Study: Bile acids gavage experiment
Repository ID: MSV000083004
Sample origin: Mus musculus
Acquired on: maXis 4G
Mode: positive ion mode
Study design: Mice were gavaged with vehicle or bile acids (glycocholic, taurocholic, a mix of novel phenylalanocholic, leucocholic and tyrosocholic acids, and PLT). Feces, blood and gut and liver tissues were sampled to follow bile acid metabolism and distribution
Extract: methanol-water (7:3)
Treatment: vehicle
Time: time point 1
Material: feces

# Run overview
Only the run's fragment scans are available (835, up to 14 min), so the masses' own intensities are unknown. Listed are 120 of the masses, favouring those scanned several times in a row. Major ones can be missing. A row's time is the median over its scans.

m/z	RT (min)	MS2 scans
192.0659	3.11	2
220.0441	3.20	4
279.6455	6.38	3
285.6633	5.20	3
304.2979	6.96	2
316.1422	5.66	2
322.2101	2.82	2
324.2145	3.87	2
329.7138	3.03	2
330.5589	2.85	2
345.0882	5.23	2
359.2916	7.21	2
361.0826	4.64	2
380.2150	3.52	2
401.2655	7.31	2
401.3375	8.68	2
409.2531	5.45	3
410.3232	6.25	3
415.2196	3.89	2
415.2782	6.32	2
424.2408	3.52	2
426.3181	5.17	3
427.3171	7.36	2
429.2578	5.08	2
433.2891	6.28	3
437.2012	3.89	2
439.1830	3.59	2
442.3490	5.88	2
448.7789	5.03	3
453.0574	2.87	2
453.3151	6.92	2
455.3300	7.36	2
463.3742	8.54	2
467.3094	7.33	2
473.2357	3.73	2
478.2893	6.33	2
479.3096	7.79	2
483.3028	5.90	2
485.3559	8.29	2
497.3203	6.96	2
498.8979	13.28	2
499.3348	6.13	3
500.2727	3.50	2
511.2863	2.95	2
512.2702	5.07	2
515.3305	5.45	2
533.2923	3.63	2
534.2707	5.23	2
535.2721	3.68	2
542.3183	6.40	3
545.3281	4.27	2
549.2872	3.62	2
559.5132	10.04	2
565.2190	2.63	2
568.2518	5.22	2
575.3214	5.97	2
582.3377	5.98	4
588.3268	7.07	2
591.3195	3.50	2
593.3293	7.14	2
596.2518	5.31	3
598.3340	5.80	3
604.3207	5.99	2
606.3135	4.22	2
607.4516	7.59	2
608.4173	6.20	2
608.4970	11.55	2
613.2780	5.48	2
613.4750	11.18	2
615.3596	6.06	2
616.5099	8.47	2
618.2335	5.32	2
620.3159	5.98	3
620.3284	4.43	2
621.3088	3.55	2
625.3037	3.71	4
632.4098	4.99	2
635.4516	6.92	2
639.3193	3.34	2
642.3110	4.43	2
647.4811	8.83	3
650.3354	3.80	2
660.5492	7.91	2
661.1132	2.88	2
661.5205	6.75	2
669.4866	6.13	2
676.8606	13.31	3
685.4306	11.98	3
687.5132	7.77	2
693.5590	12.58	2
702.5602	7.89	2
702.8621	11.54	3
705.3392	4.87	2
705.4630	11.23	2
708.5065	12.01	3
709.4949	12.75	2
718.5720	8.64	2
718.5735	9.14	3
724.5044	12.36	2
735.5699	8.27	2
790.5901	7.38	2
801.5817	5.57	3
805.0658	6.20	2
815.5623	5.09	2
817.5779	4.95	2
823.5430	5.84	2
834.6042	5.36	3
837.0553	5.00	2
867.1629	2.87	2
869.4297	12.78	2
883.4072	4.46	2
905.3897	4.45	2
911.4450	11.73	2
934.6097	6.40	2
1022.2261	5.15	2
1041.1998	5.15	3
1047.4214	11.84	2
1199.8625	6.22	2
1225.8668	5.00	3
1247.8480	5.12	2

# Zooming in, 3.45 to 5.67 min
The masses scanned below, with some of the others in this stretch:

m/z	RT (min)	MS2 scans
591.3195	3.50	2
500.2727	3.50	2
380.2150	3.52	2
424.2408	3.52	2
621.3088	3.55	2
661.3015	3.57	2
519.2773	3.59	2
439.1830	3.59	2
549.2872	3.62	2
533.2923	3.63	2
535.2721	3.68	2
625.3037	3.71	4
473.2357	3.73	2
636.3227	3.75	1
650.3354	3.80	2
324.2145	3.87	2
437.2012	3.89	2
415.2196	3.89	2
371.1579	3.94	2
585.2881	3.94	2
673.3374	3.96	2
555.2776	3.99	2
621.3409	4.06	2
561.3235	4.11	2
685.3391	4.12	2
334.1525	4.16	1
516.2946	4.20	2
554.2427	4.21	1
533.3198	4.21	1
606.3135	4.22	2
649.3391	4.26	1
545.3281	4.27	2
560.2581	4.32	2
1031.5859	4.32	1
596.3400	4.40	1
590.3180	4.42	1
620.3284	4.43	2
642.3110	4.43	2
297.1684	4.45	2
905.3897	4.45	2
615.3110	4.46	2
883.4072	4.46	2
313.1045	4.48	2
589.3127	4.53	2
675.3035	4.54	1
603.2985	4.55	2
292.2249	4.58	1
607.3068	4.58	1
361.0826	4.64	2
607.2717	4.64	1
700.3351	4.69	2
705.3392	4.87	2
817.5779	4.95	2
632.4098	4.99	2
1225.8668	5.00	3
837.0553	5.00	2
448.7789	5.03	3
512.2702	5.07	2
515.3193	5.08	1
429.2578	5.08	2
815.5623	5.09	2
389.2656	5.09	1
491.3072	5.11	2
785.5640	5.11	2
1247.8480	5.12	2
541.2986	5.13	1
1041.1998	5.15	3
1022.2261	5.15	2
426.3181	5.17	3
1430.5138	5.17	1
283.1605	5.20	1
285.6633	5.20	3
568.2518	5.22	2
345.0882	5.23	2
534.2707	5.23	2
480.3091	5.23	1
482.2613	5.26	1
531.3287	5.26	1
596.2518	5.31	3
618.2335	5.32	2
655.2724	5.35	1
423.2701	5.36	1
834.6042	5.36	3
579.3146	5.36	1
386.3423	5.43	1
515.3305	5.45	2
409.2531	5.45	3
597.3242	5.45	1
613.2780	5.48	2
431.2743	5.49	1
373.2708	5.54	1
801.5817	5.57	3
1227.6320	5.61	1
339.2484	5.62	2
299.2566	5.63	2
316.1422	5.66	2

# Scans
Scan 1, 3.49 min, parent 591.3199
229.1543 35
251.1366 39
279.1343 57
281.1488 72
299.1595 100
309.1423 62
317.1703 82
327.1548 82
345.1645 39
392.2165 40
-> Likely formula C26H46N4O11 ([M+H]+, ion C26H47N4O11+). Confidence 0.74.
Peak formulas, by exact mass: 327.1548 = C15H23N2O6+; 317.1703 = C14H25N2O6+; 299.1595 = C14H23N2O5+; 281.1488 = C14H21N2O4+; 279.1343 = C14H19N2O4+; 229.1543 = C11H21N2O3+

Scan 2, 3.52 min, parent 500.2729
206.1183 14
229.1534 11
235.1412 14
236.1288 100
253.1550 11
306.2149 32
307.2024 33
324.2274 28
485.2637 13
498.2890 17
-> Tentative composition C27H38N3O6+. Confidence 0.55.
Peak formulas, by exact mass: 324.2274 = C17H30N3O3+; 307.2024 = C17H27N2O3+; 253.1550 = C13H21N2O3+; 236.1288 = C13H18NO3+; 229.1534 = C11H21N2O3+; 206.1183 = C12H16NO2+

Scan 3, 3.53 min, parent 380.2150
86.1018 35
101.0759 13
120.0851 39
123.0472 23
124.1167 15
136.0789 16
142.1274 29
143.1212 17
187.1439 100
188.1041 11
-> Ion formula C19H30N3O5+; adduct and structure open. A better scan would help confirm this. Much of the strong signal is not assigned to this ion.

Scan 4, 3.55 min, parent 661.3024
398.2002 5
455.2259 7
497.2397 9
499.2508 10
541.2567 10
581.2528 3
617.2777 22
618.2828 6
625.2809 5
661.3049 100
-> Tentative composition C30H46N4NaO11+. Another ion of the same compound would help confirm this. Confidence 0.72.
Peak formulas, by exact mass: 661.3049 = C30H46N4NaO11+ precursor; 617.2777 = C28H42N4NaO10+ (C2H4O lost); 581.2528 = C25H40N3NaO11+•; 398.2002 = C16H32NO10+

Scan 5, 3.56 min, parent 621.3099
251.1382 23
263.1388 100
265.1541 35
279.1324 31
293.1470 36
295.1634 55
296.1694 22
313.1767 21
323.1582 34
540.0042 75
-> Tentative composition C30H45N4O10+. Another ion of the same compound would help confirm this. Confidence 0.50.
Peak formulas, by exact mass: 313.1767 = C15H25N2O5+; 293.1470 = C10H21N4O6+; 265.1541 = C14H21N2O3+; 263.1388 = C14H19N2O3+; 251.1382 = C13H19N2O3+

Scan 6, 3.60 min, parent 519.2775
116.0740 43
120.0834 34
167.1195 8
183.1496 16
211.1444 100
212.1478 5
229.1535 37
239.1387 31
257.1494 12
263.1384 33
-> Ion formula C26H39N4O7+; adduct and structure open. Confidence 0.91. Class: Carboxylic acids and derivatives.
Peak formulas, by exact mass: 263.1384 = C14H19N2O3+; 257.1494 = C12H21N2O4+; 239.1387 = C12H19N2O3+; 229.1535 = C11H21N2O3+; 211.1444 = C11H19N2O2+; 183.1496 = C10H19N2O+; 167.1195 = C9H15N2O+

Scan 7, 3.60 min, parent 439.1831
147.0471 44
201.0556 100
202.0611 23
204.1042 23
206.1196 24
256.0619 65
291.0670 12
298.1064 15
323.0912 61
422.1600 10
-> Likely formula C24H26N2O6 ([M+H]+, ion C24H27N2O6+). Confidence 0.75.
Peak formulas, by exact mass: 422.1600 = C24H24NO6+ (NH3 lost); 323.0912 = C19H15O5+; 298.1064 = C17H16NO4+; 291.0670 = C18H11O4+; 256.0619 = C14H10NO4+; 201.0556 = C12H9O3+

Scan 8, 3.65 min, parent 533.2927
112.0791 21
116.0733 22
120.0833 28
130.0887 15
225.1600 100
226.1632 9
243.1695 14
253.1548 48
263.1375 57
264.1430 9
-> Likely formula C27H40N4O7 ([M+H]+, ion C27H41N4O7+). Confidence 0.91.
Peak formulas, by exact mass: 253.1548 = C13H21N2O3+; 243.1695 = C12H23N2O3+; 225.1600 = C12H21N2O2+

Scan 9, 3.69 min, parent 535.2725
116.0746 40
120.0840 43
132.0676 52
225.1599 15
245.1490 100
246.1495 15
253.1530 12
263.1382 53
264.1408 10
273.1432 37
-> Ion formula C26H39N4O8+; adduct and structure open. Confidence 0.94. Class: Polypeptides.
Peak formulas, by exact mass: 273.1432 = C12H21N2O5+; 263.1382 = C14H19N2O3+; 245.1490 = C11H21N2O4+; 225.1599 = C12H21N2O2+; 132.0676 = C8H8N2+•

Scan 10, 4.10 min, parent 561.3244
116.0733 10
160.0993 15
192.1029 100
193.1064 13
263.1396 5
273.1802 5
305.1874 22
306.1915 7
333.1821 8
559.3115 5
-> Likely formula C29H44N4O7 ([M+H]+, ion C29H45N4O7+). Confidence 0.90.
Peak formulas, by exact mass: 333.1821 = C18H25N2O4+; 305.1874 = C17H25N2O3+; 273.1802 = C13H25N2O4+; 263.1396 = C14H19N2O3+; 192.1029 = C11H14NO2+; 160.0993 = C10H12N2+•

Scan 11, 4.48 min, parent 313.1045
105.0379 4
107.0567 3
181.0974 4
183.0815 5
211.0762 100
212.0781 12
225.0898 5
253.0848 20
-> Ion formula C18H17O5+; adduct and structure open. Confidence 0.98.
Peak formulas, by exact mass: 253.0848 = C16H13O3+ (C2H4O2 lost); 225.0898 = C15H13O2+ (C3H4O3 lost); 211.0762 = C14H11O2+; 183.0815 = C13H11O+

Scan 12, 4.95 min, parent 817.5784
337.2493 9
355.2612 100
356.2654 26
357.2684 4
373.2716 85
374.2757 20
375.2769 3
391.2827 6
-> Ion formula C48H81O10+; adduct and structure open. Confidence 1.00. Class: Steroids and steroid derivatives.
Peak formulas, by exact mass: 391.2827 = C24H39O4+; 373.2716 = C24H37O3+; 355.2612 = C24H35O2+

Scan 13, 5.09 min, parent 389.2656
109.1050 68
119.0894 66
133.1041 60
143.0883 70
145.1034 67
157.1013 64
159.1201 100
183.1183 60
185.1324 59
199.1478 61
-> Ion formula C24H37O4+; adduct and structure open. A better scan would help confirm this. Much of the strong signal is not assigned to this ion.

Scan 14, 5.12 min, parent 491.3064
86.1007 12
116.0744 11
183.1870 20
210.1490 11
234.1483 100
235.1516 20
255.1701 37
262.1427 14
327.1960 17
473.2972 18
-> Likely formula C27H42N2O6 ([M+H]+, ion C27H43N2O6+). Confidence 0.74.
Peak formulas, by exact mass: 327.1960 = C21H27O3+; 262.1427 = C15H20NO3+; 255.1701 = C13H23N2O3+; 234.1483 = C14H20NO2+; 210.1490 = C12H20NO2+; 183.1870 = C11H23N2+

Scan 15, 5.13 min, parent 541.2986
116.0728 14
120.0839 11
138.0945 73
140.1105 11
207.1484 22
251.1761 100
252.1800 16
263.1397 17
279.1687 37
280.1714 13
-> Likely formula C29H40N4O6 ([M+H]+, ion C29H41N4O6+). Confidence 0.71.
Peak formulas, by exact mass: 263.1397 = C14H19N2O3+; 251.1761 = C14H23N2O2+; 207.1484 = C12H19N2O+

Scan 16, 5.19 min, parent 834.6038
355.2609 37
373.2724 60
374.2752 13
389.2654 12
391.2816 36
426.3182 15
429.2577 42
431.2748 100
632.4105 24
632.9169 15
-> Tentative composition C48H84NO10+. Another ion of the same compound would help confirm this. Confidence 0.82.
Peak formulas, by exact mass: 431.2748 = C33H35+; 429.2577 = C33H33+; 426.3182 = C31H40N+; 373.2724 = C24H37O3+

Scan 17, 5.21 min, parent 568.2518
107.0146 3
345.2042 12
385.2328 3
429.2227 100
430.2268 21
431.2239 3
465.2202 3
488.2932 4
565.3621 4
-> Likely formula C26H43NO9S ([M+Na]+, ion C26H43NNaO9S+). Another ion of the same compound would help confirm this. Confidence 0.88.
Peak formulas, by exact mass: 429.2227 = C23H34NaO6+

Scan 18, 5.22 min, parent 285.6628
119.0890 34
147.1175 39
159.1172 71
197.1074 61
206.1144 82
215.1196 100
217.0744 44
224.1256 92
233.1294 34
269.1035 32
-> No annotation.

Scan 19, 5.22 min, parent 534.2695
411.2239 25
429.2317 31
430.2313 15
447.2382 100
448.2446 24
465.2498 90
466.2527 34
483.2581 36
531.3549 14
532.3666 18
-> No confident match or formula.

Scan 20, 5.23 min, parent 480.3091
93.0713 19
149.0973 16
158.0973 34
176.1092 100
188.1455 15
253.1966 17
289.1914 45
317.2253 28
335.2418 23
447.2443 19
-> Tentative composition C27H46NO4S+. A better scan would help confirm this.

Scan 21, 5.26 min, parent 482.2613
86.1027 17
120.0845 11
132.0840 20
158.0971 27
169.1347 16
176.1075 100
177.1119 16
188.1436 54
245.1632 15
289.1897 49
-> Small ions: 169.1347 C9H17N2O+, 158.0971 C11H12N+.

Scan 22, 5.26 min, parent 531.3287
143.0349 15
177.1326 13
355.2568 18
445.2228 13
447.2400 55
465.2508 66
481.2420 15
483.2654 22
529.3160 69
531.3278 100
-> No confident match or formula.

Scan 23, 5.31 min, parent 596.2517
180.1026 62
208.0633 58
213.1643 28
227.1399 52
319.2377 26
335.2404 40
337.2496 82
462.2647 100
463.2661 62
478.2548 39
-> [M+H]+ of C26H45NO10S2; a weak lead is 3-Sulfocholyltaurine, CC(CCC(=O)NCCS(=O)(=O)O)C1CCC2C3C(O)CC4CC(OS(=O)(=O)O)CCC4(C)C3CC(O)C12C or something close to it. Confidence 0.50. Class: Steroids and steroid derivatives.
Peak formulas, by exact mass: 478.2548 = C26H38O8+•; 335.2404 = C21H35OS+; 213.1643 = C16H21+; 208.0633 = C7H14NO4S+; 180.1026 = C10H14NO2+
Structure candidates for C26H45NO10S2 [M+H]+, most likely first: 3-Sulfocholyltaurine, CC(CCC(=O)NCCS(=O)(=O)O)C1CCC2C3C(O)CC4CC(OS(=O)(=O)O)CCC4(C)C3CC(O)C12C, p=34%; CC(CCC(=O)NCCS(=O)(=O)O)C1CCC2C3C(OS(=O)(=O)O)CC4CC(O)CCC4(C)C3CC(O)C12C, p=6%; none of these, p=60%

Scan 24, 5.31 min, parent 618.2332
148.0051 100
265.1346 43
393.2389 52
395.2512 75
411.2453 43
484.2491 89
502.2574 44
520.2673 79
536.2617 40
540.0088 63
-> Comes out with scan 23, and the two masses fit one molecule, C26H45NO10S2, as [M+H]+ there and [M+Na]+ here. The ion is then C26H45NNaO10S2+.
Peak formulas, by exact mass: 148.0051 = C2H7NNaO3S+

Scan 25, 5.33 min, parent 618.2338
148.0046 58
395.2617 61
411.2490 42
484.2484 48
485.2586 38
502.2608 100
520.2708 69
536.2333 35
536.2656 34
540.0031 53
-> Elutes with scan 23, and together they fit one molecule, C26H45NO10S2, as [M+H]+ there and [M+Na]+ here. The ion is then C26H45NNaO10S2+.
Peak formulas, by exact mass: 536.2656 = C26H43NNaO7S+ (H2O3S lost); 520.2708 = C26H43NNaO6S+ (H2O4S lost); 148.0046 = C2H7NNaO3S+
Structure candidates for C26H45NO10S2 [M+Na]+, most likely first: 3-Sulfocholyltaurine, CC(CCC(=O)NCCS(=O)(=O)O)C1CCC2C3C(O)CC4CC(OS(=O)(=O)O)CCC4(C)C3CC(O)C12C, p=9%; CC(CCC(=O)NCCS(=O)(=O)O)C1CCC2C3C(OS(=O)(=O)O)CC4CC(O)CCC4(C)C3CC(O)C12C, p=5%; none of these, p=86%

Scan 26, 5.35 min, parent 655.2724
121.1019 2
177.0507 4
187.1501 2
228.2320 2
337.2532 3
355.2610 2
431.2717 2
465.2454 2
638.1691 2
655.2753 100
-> Tentative composition C36H39N4O8+. A better scan would help confirm this. Confidence 0.76.
Peak formulas, by exact mass: 655.2753 = C36H39N4O8+ precursor; 337.2532 = C24H33O+; 177.0507 = C5H9N2O5+; 121.1019 = C9H13+

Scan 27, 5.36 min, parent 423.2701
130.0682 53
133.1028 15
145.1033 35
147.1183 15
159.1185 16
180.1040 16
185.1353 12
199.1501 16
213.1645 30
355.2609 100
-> Tentative composition C24H39O6+. A better scan would help confirm this.

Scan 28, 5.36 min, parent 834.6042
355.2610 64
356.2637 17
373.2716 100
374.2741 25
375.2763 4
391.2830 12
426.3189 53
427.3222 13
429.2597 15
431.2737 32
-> Ion formula C48H84NO10+; adduct and structure open. Confidence 0.97. Class: Steroids and steroid derivatives.
Peak formulas, by exact mass: 431.2737 = C33H35+; 429.2597 = C33H33+; 391.2830 = C24H39O4+; 373.2716 = C24H37O3+; 355.2610 = C24H35O2+

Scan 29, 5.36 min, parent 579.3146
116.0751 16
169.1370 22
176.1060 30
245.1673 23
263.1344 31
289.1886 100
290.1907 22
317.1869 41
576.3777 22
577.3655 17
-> Likely formula C32H42N4O6 ([M+H]+, ion C32H43N4O6+). Confidence 0.77.
Peak formulas, by exact mass: 317.1869 = C18H25N2O3+; 289.1886 = C12H25N4O4+; 263.1344 = C9H19N4O5+

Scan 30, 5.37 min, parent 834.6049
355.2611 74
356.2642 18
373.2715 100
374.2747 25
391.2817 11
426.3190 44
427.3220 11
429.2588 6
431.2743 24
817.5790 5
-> Ion formula C48H84NO10+; adduct and structure open. Confidence 0.97. Class: Steroids and steroid derivatives.
Peak formulas, by exact mass: 817.5790 = C48H81O10+ (NH3 lost); 431.2743 = C33H35+; 429.2588 = C33H33+; 373.2715 = C24H37O3+; 355.2611 = C24H35O2+

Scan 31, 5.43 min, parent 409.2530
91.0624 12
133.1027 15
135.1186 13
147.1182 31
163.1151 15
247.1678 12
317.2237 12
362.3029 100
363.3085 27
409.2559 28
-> Small ions: 147.1182 C11H15+, 133.1027 C10H13+.

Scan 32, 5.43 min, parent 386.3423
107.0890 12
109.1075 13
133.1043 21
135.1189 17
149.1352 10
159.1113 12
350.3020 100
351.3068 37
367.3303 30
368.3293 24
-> Tentative composition C22H45N2O3+. The selected precursor is its M+1 isotope peak.

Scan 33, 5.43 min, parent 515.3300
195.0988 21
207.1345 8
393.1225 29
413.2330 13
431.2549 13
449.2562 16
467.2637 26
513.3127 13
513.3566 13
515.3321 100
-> Not annotated.

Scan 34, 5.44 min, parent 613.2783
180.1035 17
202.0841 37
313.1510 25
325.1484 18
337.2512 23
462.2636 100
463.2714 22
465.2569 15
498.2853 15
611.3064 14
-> Tentative composition C26H49N2O10S2+. Confidence 0.56.
Peak formulas, by exact mass: 463.2714 = C23H43O7S+; 180.1035 = C10H14NO2+
Structure candidates for C26H45NO10S2 [M+NH4]+, most likely first: 3-Sulfocholyltaurine, CC(CCC(=O)NCCS(=O)(=O)O)C1CCC2C3C(O)CC4CC(OS(=O)(=O)O)CCC4(C)C3CC(O)C12C, p=33%; none of these, p=67%

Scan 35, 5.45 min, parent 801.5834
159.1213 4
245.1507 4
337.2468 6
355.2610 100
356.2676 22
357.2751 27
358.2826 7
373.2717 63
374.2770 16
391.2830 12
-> Tentative composition C48H81O9+. A better scan would help confirm this. Confidence 0.77.
Peak formulas, by exact mass: 391.2830 = C24H39O4+; 373.2717 = C24H37O3+; 355.2610 = C24H35O2+
Structure candidates for C48H80O9 [M+H]+, most likely first: CC(CCC(=O)O)C1CCC(C)C2C(O)CC3CC(OC(=O)CCC(C)C4CCC5C6C(O)CC7CC(O)CCC7(C)C6CC(O)C45C)CCC3(C)C2CC(O)C1, p=13%; none of these, p=87%

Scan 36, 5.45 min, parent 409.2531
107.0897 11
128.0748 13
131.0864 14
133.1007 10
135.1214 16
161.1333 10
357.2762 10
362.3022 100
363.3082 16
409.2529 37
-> Small ions: 161.1333 C12H17+, 131.0864 C10H11+.

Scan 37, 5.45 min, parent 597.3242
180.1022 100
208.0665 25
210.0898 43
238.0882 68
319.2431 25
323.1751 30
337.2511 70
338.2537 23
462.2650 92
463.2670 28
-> Unknown.

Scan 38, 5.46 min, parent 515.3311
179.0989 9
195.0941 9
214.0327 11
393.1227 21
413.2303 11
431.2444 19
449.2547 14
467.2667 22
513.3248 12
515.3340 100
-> No annotation.

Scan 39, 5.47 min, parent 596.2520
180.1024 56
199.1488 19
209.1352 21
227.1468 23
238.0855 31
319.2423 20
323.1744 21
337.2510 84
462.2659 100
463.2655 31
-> [M+H]+ of C26H45NO10S2; a weak lead is 3-Sulfocholyltaurine, CC(CCC(=O)NCCS(=O)(=O)O)C1CCC2C3C(O)CC4CC(OS(=O)(=O)O)CCC4(C)C3CC(O)C12C or something close to it. Confidence 0.52. Class: Steroids and steroid derivatives.
Peak formulas, by exact mass: 337.2510 = C24H33O+; 319.2423 = C24H31+; 238.0855 = C15H12NO2+; 227.1468 = C13H23OS+; 209.1352 = C13H21S+; 199.1488 = C15H19+; 180.1024 = C10H14NO2+
Structure candidates for C26H45NO10S2 [M+H]+, most likely first: 3-Sulfocholyltaurine, CC(CCC(=O)NCCS(=O)(=O)O)C1CCC2C3C(O)CC4CC(OS(=O)(=O)O)CCC4(C)C3CC(O)C12C, p=35%; CC(CCC(=O)NCCS(=O)(=O)O)C1CCC2C3C(OS(=O)(=O)O)CC4CC(O)CCC4(C)C3CC(O)C12C, p=5%; CC(CCC(=O)NCCS(=O)(=O)O)C1CCC2C3C(O)CC4CC(O)CCC4(C)C3CC(OS(=O)(=O)O)C12C (in silico), p=3%; none of these, p=57%

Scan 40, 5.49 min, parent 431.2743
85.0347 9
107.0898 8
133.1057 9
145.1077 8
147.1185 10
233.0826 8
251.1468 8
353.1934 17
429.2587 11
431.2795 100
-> Ion formula C24H40NaO5+; adduct and structure open. A better scan would help confirm this.

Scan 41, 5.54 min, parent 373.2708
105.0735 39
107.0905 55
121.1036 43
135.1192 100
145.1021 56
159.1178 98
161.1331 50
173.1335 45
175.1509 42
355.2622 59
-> Ion formula C24H37O3+; adduct and structure open. Possibly formed in the source. Much of the strong signal is not assigned to this ion.

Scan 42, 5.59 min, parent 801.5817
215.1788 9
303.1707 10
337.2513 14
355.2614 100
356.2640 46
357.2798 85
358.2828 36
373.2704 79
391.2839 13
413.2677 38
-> Tentative composition C48H81O9+. A better scan would help confirm this. Confidence 0.85.
Peak formulas, by exact mass: 413.2677 = C26H37O4+; 391.2839 = C24H39O4+; 357.2798 = C24H37O2+; 355.2614 = C24H35O2+; 337.2513 = C24H33O+; 215.1788 = C16H23+
Structure candidates for C48H80O9 [M+H]+, most likely first: CC(CCC(=O)O)C1CCC(C)C2C(O)CC3CC(OC(=O)CCC(C)C4CCC5C6C(O)CC7CC(O)CCC7(C)C6CC(O)C45C)CCC3(C)C2CC(O)C1, p=13%; none of these, p=87%

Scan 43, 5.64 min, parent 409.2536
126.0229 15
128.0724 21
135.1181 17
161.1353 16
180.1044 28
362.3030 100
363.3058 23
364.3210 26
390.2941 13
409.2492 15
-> Small ions: 135.1181 C10H15+.

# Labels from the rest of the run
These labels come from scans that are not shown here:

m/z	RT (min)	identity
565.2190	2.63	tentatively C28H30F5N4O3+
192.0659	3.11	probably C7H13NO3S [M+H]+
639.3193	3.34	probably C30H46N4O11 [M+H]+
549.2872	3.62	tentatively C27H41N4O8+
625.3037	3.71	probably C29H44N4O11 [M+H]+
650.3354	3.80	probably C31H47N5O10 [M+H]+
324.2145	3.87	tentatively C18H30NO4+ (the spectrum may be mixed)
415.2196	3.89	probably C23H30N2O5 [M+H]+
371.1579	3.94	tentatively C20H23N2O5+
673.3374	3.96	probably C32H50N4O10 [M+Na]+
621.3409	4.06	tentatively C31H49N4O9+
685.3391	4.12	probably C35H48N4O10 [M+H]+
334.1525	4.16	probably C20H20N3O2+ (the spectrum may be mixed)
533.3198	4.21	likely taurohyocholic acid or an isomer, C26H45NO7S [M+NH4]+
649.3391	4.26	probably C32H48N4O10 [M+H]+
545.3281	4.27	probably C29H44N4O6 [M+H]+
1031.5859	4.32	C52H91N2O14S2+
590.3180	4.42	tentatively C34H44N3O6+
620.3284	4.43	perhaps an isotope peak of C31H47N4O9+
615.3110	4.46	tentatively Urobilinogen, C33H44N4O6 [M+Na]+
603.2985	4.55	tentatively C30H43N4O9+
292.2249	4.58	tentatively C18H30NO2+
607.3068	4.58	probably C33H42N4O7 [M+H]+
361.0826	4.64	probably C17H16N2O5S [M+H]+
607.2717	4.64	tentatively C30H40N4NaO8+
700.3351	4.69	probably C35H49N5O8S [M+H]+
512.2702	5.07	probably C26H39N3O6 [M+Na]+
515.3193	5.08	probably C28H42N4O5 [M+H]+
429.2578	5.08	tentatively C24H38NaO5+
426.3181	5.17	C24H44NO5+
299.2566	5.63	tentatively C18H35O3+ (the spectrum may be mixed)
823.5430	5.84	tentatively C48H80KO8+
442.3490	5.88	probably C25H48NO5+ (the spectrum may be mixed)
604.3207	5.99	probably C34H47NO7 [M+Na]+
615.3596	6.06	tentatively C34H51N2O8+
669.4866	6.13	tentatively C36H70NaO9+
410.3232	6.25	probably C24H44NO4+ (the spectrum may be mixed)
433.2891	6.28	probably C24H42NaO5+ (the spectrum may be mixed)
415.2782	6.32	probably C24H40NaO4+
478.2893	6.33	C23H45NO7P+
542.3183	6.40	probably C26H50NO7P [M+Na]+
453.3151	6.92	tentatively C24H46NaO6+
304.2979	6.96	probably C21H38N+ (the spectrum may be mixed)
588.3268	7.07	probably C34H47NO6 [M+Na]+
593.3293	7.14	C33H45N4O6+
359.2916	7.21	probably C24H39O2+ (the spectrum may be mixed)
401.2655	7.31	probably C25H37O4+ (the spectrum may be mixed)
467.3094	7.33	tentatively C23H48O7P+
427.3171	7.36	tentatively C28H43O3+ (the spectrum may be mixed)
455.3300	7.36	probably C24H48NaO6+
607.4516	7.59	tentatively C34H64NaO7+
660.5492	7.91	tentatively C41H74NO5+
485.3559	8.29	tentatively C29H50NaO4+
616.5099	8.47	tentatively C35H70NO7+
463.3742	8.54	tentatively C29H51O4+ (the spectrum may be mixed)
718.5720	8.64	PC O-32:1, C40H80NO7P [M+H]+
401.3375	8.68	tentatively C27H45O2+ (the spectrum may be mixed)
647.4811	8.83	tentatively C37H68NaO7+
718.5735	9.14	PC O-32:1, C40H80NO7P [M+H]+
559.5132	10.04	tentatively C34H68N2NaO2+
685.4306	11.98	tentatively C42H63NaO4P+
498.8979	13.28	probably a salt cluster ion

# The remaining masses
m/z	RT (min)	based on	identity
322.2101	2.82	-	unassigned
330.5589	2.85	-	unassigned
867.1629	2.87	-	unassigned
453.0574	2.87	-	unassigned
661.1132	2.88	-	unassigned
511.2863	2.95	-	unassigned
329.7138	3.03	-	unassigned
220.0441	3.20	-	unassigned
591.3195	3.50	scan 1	probably C26H46N4O11 [M+H]+
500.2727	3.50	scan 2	tentatively C27H38N3O6+
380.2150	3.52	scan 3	probably C19H30N3O5+ (the spectrum may be mixed)
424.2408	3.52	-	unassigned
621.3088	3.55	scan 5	tentatively C30H45N4O10+
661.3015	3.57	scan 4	tentatively C30H46N4NaO11+
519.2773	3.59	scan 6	C26H39N4O7+
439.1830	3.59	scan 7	probably C24H26N2O6 [M+H]+
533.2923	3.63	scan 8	probably C27H40N4O7 [M+H]+
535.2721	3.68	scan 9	C26H39N4O8+
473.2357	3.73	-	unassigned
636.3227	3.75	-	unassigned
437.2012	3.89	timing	probably [M+Na]+ of the molecule that gives 415.2196 (C23H30N2O5)
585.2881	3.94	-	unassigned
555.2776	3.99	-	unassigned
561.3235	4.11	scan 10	probably C29H44N4O7 [M+H]+
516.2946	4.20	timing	probably [M+H]+ of the molecule that gives 533.3198 (likely taurohyocholic acid or an isomer)
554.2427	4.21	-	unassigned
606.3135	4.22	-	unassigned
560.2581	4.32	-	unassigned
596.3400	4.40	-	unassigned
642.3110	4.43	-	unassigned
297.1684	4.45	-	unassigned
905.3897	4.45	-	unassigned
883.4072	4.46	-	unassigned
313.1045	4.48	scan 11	C18H17O5+
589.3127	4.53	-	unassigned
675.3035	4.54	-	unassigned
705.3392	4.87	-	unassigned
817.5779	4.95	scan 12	C48H81O10+
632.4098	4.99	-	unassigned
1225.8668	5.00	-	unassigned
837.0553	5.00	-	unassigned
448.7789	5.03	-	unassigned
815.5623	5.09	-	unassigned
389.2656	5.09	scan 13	probably C24H37O4+ (the spectrum may be mixed)
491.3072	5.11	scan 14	probably C27H42N2O6 [M+H]+
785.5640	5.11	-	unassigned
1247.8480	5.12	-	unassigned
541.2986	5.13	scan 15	probably C29H40N4O6 [M+H]+
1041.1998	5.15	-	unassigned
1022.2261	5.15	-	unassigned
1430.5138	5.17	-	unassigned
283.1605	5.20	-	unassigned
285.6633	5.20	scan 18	unassigned
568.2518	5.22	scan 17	probably C26H43NO9S [M+Na]+
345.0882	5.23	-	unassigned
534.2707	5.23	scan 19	unassigned
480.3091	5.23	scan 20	tentatively C27H46NO4S+
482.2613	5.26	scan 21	unassigned
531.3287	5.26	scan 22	unassigned
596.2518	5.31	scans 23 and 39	tentatively 3-Sulfocholyltaurine or an isomer, C26H45NO10S2 [M+H]+
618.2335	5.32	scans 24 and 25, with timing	probably [M+Na]+ of the molecule that gives 596.2518 (tentatively 3-Sulfocholyltaurine or an isomer)
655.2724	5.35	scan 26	tentatively C36H39N4O8+
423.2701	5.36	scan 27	tentatively C24H39O6+
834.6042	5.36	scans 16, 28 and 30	tentatively C48H84NO10+
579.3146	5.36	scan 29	probably C32H42N4O6 [M+H]+
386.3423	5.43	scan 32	perhaps an isotope peak of C22H45N2O3+
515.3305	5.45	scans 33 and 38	unassigned
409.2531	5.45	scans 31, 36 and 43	unassigned
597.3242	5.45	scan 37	unassigned
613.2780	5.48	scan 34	tentatively C26H49N2O10S2+
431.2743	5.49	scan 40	probably C24H40NaO5+
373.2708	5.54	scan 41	probably C24H37O3+ (the spectrum may be mixed)
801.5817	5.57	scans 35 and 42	tentatively C48H81O9+
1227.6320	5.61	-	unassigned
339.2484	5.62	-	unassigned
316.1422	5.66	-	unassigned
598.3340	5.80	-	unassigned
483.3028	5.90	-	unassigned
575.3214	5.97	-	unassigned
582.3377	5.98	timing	probably [M+H]+ of the molecule that gives 604.3207 (C34H47NO7)
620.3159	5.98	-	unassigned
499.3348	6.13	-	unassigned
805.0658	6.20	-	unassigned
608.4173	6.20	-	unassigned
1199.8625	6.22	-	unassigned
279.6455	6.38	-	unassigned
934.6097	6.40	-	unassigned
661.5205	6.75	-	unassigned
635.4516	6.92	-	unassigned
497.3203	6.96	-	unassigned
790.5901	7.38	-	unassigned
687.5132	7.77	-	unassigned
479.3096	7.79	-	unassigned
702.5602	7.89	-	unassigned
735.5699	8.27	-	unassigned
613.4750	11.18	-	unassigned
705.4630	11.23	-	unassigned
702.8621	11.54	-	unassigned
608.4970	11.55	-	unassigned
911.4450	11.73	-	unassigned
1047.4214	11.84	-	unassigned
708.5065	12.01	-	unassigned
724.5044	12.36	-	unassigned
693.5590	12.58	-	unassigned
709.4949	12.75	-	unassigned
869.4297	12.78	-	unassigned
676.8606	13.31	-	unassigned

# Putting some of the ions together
- At 3.89 min, 2 masses probably come from one molecule, C23H30N2O5: 415.2196 [M+H]+ and 437.2012 [M+Na]+.
- At 4.21 min, 2 masses probably come from one molecule, likely taurohyocholic acid or an isomer (C26H45NO7S): 533.3198 [M+NH4]+ and 516.2946 [M+H]+.
- At 5.31 min, 2 masses probably come from one molecule, tentatively 3-Sulfocholyltaurine or an isomer (C26H45NO10S2): 596.2518 [M+H]+ and 618.2335 [M+Na]+.
- At 5.99 min, 2 masses probably come from one molecule, C34H47NO7: 604.3207 [M+Na]+ and 582.3377 [M+H]+.